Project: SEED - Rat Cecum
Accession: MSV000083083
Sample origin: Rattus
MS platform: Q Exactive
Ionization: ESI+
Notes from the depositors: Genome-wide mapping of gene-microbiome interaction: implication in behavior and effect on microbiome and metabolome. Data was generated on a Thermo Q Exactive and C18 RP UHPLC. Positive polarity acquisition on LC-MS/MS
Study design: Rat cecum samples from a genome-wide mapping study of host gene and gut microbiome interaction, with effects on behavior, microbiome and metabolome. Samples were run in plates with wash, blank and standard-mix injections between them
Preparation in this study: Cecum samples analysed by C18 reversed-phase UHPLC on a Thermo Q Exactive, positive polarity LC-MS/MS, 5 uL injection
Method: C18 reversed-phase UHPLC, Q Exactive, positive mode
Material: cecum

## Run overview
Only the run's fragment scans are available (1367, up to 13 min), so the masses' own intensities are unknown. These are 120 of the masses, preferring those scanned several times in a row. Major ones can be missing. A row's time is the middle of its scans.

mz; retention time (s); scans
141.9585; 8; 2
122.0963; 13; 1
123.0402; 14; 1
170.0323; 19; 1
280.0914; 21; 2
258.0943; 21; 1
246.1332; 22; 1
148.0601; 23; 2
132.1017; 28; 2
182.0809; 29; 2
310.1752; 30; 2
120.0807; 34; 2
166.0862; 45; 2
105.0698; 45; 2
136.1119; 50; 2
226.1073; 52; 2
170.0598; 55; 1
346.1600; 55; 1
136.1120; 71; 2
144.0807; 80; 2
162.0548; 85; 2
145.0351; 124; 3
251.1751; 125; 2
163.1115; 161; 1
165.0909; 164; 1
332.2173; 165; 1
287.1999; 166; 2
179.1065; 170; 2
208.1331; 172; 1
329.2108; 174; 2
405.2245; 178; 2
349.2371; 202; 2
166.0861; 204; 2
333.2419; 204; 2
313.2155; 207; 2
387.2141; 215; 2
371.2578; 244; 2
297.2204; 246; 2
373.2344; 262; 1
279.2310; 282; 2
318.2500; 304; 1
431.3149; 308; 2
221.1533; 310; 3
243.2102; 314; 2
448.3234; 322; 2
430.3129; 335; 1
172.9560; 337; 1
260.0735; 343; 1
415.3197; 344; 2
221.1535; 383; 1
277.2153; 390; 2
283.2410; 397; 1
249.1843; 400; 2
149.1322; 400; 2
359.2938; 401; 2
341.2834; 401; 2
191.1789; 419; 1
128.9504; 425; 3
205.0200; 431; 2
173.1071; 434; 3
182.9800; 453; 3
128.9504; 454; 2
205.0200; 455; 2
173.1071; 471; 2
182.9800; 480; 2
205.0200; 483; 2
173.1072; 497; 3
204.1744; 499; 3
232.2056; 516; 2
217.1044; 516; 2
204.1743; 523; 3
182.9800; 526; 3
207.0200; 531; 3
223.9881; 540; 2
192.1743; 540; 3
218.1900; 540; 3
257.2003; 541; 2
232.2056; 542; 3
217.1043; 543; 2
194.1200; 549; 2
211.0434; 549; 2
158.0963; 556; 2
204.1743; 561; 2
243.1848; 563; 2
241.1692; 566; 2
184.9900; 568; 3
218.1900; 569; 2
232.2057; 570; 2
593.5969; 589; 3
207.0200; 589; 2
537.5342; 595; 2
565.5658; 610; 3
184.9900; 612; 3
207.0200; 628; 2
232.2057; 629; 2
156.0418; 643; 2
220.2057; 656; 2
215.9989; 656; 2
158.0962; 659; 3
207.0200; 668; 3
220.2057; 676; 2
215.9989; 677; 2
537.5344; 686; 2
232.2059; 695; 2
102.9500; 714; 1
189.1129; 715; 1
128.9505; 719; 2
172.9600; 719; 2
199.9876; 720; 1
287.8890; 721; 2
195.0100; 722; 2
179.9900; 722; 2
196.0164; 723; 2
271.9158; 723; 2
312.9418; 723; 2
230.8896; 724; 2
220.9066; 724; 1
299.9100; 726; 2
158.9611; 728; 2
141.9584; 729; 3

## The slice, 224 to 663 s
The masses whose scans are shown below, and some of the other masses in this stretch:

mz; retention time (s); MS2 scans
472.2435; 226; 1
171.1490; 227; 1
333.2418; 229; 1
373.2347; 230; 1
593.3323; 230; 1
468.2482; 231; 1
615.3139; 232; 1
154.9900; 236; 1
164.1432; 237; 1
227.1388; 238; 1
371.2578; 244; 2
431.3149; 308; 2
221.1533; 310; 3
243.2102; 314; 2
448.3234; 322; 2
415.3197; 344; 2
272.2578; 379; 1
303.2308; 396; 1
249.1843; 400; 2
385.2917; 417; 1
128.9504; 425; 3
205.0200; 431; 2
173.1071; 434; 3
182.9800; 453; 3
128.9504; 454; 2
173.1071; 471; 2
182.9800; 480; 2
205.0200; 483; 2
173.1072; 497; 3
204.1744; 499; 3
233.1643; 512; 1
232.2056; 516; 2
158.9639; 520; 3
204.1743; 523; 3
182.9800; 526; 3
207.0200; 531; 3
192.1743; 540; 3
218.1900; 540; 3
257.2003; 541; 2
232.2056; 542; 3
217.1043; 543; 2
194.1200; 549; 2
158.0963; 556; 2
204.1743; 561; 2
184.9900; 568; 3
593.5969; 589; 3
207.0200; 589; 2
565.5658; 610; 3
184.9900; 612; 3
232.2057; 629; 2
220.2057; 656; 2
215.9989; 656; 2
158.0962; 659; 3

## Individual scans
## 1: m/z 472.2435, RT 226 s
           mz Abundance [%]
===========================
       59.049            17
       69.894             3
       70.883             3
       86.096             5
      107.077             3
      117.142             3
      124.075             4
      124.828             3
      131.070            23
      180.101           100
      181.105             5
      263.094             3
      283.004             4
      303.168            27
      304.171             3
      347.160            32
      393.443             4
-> Low-mass fragments fit 131.070 C6H11O3+, 86.096 C5H12N+, 59.049 C3H7O+. Formula candidates: C25H34N3O6+ 0.38.

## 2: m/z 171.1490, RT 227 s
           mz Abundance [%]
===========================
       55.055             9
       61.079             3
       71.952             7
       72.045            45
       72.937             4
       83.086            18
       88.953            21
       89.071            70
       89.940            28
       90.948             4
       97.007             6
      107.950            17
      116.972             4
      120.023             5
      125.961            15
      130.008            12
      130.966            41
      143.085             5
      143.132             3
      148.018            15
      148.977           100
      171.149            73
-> Best ion formula, uncertain: C9H19N2O+.

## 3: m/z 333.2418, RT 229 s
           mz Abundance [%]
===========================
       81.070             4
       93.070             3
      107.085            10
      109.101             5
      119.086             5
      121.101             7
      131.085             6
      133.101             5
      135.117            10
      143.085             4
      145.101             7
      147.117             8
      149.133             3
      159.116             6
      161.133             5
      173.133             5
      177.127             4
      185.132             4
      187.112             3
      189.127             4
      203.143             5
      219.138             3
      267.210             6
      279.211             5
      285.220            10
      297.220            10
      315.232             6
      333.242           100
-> [M+H]+ of C21H32O3; a weak lead is Alfaxalone, CC(=O)C1CCC2C3CCC4CC(O)CCC4(C)C3C(=O)CC12C or something close to it. Confidence 0.63. Likely class: Steroids and steroid derivatives.
Peak assignments: 81.070 C6H9+; 93.070 C7H9+; 107.085 C8H11+; 109.101 C8H13+; 119.086 C9H11+; 121.101 C9H13+; 131.085 C10H11+; 133.101 C10H13+; 135.117 C10H15+ (C11H18O3 lost); 143.085 C11H11+ (C10H22O3 lost); 145.101 C11H13+ (C10H20O3 lost); 147.117 C11H15+ (C10H18O3 lost); 149.133 C11H17+ (C10H16O3 lost); 159.116 C12H15+ (C9H18O3 lost); 161.133 C12H17+ (C9H16O3 lost); 173.133 C13H17+ (C8H16O3 lost); 177.127 C12H17O+ (C9H16O2 lost); 185.132 C14H17+ (C7H16O3 lost); 187.112 C13H15O+ (C8H18O2 lost); 189.127 C13H17O+ (C8H16O2 lost); 203.143 C14H19O+ (C7H14O2 lost); 219.138 C14H19O2+ (C7H14O lost); 267.210 C20H27+; 279.211 C21H27+ (3 H2O lost); 285.220 C20H29O+ (CH4O2 lost); 297.220 C21H29O+ (2 H2O lost); 315.232 C21H31O2+ (H2O lost); 333.242 precursor
Chance of each structure for C21H32O3 [M+H]+: Alfaxalone, CC(=O)C1CCC2C3CCC4CC(O)CCC4(C)C3C(=O)CC12C, p=47%; CC(=O)C1CCC2C3CCC4CC(O)CCC4(C)C3C3OC3C12C, p=6%; not listed, p=47%

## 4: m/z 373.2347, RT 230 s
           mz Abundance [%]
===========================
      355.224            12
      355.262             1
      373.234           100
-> Best ion formula, uncertain: C21H34NaO4+. Confidence 0.79.
Peak assignments: 355.224 C21H32NaO3+ (H2O lost); 373.234 precursor

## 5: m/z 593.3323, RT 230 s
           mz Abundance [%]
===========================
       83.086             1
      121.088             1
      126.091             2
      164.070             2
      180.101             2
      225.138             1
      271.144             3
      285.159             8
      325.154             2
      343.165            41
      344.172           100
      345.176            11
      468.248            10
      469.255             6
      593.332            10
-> Ion C33H45N4O6+, likely [M+H]+ of C33H44N4O6; structure open. Confidence 0.74. Likely class: Tetrapyrroles and derivatives.
Peak assignments: 285.159 C17H21N2O2+; 343.165 C19H23N2O4+; 344.172 C19H24N2O4+•; 468.248 C26H34N3O5+ (C7H11NO lost); 593.332 precursor
Chance of each structure for C33H44N4O6 [M+H]+: CCC1=C(C)C(Cc2[nH]c(C=C3N=C(CC4NC(=O)C(C)C4CC)C(C)=C3CCC(=O)O)c(CCC(=O)O)c2C)NC1=O (in silico), p=16%; not listed, p=84%

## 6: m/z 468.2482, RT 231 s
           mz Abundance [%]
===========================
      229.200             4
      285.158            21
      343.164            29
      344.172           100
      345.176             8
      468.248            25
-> Formula candidates: C26H34N3O5+ 0.47.

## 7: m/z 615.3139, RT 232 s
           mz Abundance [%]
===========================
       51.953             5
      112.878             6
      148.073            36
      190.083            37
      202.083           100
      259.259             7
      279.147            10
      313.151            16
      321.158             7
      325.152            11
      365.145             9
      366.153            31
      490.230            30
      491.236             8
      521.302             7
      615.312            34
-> Comes out with scan 5, and the two masses fit one molecule, C33H44N4O6, as [M+H]+ there and [M+Na]+ here. Tentatively Urobilinogen, CCC1=C(C)C(Cc2[nH]c(Cc3[nH]c(CC4NC(=O)C(C)=C4CC)c(C)c3CCC(=O)O)c(CCC(=O)O)c2C)NC1=O (C33H44N4O6, [M+Na]+). Confidence 0.68. Likely class: Tetrapyrroles and derivatives.
Peak assignments: 148.073 C7H11NNaO+; 190.083 C9H13NNaO2+; 202.083 C10H13NNaO2+; 279.147 C16H20N2NaO+; 321.158 C18H22N2NaO2+; 325.152 C17H22N2NaO3+; 490.230 C26H33N3NaO5+ (C7H11NO lost); 521.302 C31H41N2O5+ (C2H3N2NaO lost); 615.312 precursor
Chance of each structure for C33H44N4O6 [M+Na]+: Urobilinogen, CCC1=C(C)C(Cc2[nH]c(Cc3[nH]c(CC4NC(=O)C(C)=C4CC)c(C)c3CCC(=O)O)c(CCC(=O)O)c2C)NC1=O, p=68%; CCC1=C(C)C(Cc2[nH]c(Cc3[nH]c(CC4NC(=O)C(CC)=C4C)c(C)c3CCC(=O)O)c(CCC(=O)O)c2C)NC1=O, p=8%; not listed, p=24%

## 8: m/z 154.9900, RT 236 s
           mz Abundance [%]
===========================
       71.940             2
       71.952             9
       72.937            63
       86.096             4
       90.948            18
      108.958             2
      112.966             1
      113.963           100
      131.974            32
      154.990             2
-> Likely inorganic or metal-containing ion. Confidence 0.80.

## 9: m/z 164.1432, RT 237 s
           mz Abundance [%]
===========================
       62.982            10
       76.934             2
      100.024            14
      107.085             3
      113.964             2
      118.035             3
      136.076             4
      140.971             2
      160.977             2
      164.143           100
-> Ion formula C11H18N+; adduct and structure open. This scan alone may not settle the call.

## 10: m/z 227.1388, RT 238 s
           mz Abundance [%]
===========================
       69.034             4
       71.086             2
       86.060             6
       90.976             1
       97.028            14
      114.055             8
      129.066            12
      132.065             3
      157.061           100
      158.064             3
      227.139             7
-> [M+H]+ of C11H18N2O3, probably pentobarbital, CCCC(C)C1(CC)C(=O)NC(=O)NC1=O. Confidence 0.74. Likely class: Azolidines.
Peak assignments: 86.060 C4H8NO+ (C7H11NO2 lost); 97.028 C5H5O2+ (C6H14N2O lost); 114.055 C5H8NO2+ (C6H11NO lost); 129.066 C5H9N2O2+ (C6H10O lost); 157.061 C6H9N2O3+ (*C1(CC)C(=O)NC(=O)NC1=O); 227.139 precursor
Chance of each structure for C11H18N2O3 [M+H]+: pentobarbital, CCCC(C)C1(CC)C(=O)NC(=O)NC1=O, p=74%; not listed, p=26%

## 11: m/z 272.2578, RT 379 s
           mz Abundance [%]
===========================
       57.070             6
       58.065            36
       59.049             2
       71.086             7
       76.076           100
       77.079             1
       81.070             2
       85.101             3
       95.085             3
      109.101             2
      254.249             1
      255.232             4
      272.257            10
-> [M+H]+ of C16H33NO2; a weak lead is N-(2-hydroxypropyl)tridecanamide, CCCCCCCCCCCCC(=O)NCC(C)O or something close to it. Confidence 0.52. Likely class: Fatty Acyls.
Peak assignments: 57.070 C4H9+; 58.065 C3H8N+; 71.086 C5H11+; 76.076 C3H10NO+ (C13H24O lost); 255.232 C16H31O2+ (NH3 lost); 272.257 precursor

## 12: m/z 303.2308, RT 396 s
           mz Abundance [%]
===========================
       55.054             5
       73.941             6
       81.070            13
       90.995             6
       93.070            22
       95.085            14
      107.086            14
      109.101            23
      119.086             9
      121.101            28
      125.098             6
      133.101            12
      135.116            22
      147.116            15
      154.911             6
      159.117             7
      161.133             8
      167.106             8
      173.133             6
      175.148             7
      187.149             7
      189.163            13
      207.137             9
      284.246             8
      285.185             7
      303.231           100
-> Ion formula C20H31O2+; adduct and structure open. Confidence 1.00.
Peak assignments: 55.054 C4H7+; 81.070 C6H9+; 93.070 C7H9+; 95.085 C7H11+; 107.086 C8H11+ (C12H20O2 lost); 109.101 C8H13+ (C12H18O2 lost); 119.086 C9H11+ (C11H20O2 lost); 121.101 C9H13+ (C11H18O2 lost); 133.101 C10H13+ (C10H18O2 lost); 135.116 C10H15+ (C10H16O2 lost); 147.116 C11H15+ (C9H16O2 lost); 159.117 C12H15+ (C8H16O2 lost); 161.133 C12H17+ (C8H14O2 lost); 167.106 C10H15O2+ (C10H16 lost); 173.133 C13H17+ (C7H14O2 lost); 175.148 C13H19+ (C7H12O2 lost); 189.163 C14H21+ (C6H10O2 lost); 207.137 C13H19O2+ (C7H12 lost); 303.231 precursor

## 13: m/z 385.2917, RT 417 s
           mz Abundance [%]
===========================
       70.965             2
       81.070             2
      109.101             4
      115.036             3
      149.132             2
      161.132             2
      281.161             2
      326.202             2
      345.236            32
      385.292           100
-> Best ion formula, uncertain: C20H42NaO5+. Another ion of the same compound would help confirm this.

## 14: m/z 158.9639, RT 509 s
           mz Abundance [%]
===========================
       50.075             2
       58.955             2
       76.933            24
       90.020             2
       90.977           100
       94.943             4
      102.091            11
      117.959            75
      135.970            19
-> Likely salt cluster ion. Confidence 0.80.

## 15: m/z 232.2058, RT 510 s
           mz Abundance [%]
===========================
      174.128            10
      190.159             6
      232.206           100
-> Ion C16H26N+, likely [M+H]+ of C16H25N; structure open. Confidence 0.84.
Peak assignments: 174.128 C12H16N+ (C4H10 lost); 190.159 C13H20N+ (C3H6 lost); 232.206 precursor

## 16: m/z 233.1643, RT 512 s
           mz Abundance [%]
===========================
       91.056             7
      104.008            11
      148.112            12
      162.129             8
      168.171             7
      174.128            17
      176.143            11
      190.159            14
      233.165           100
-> Ion C14H21N2O+, likely [M+H]+ of C14H20N2O; structure open. Confidence 0.77.
Peak assignments: 148.112 C10H14N+ (C4H7NO lost); 174.128 C12H16N+ (C2H5NO lost); 176.143 C12H18N+ (C2H3NO lost); 190.159 C13H20N+ (HNCO lost); 233.165 precursor

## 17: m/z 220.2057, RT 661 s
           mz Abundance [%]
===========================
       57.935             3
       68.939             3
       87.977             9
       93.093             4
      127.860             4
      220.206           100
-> Best ion formula, uncertain: C15H26N+.

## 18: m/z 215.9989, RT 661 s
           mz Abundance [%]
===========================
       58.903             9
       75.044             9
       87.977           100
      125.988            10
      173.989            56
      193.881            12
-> Neutral losses: C2H2O to 173.989.

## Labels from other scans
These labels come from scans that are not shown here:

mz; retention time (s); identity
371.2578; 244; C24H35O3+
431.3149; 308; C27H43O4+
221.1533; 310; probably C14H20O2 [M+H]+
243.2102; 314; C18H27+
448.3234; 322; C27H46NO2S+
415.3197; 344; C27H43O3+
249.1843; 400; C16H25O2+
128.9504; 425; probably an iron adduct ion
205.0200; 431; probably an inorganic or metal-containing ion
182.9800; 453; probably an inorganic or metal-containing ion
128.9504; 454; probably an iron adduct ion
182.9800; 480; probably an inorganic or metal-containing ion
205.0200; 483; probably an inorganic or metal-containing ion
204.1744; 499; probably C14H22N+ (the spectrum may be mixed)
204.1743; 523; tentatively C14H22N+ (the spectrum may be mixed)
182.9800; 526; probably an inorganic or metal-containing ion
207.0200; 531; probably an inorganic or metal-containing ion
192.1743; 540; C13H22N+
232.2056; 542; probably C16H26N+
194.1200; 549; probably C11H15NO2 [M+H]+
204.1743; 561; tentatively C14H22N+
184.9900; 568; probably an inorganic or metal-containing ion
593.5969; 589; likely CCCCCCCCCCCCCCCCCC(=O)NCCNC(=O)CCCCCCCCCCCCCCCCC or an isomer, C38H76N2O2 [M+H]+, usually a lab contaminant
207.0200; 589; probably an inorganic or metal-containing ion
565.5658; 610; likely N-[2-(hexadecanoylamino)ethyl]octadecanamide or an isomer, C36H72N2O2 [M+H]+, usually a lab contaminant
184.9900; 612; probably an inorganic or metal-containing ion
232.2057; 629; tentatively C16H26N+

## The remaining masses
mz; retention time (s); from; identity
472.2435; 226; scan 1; unassigned
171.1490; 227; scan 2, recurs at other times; tentatively C9H19N2O+ (perhaps background, or a peak's tail)
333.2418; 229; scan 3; tentatively Alfaxalone or an isomer, C21H32O3 [M+H]+
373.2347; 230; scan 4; tentatively C21H34NaO4+
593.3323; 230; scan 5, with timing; probably [M+H]+ of the molecule that gives 615.3139 (tentatively Urobilinogen)
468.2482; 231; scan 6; unassigned
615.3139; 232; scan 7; tentatively Urobilinogen, C33H44N4O6 [M+Na]+
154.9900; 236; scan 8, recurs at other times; probably an inorganic or metal-containing ion (perhaps background, or a peak's tail)
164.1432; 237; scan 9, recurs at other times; probably C11H18N+ (perhaps background, or a peak's tail)
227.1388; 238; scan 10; likely pentobarbital, C11H18N2O3 [M+H]+
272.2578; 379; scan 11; tentatively N-(2-hydroxypropyl)tridecanamide or an isomer, C16H33NO2 [M+H]+
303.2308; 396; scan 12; C20H31O2+
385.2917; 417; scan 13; tentatively C20H42NaO5+
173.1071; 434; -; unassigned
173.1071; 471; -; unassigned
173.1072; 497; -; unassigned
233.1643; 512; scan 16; probably C14H20N2O [M+H]+
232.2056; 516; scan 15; probably C16H25N [M+H]+
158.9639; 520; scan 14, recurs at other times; probably a salt cluster ion (perhaps background, or a peak's tail)
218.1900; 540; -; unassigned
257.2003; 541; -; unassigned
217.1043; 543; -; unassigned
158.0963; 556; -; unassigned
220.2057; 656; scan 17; tentatively C15H26N+
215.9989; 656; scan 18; unassigned
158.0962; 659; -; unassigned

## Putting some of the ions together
- At 232 s, 2 masses probably come from one molecule, tentatively Urobilinogen (C33H44N4O6): 615.3139 [M+Na]+ and 593.3323 [M+H]+.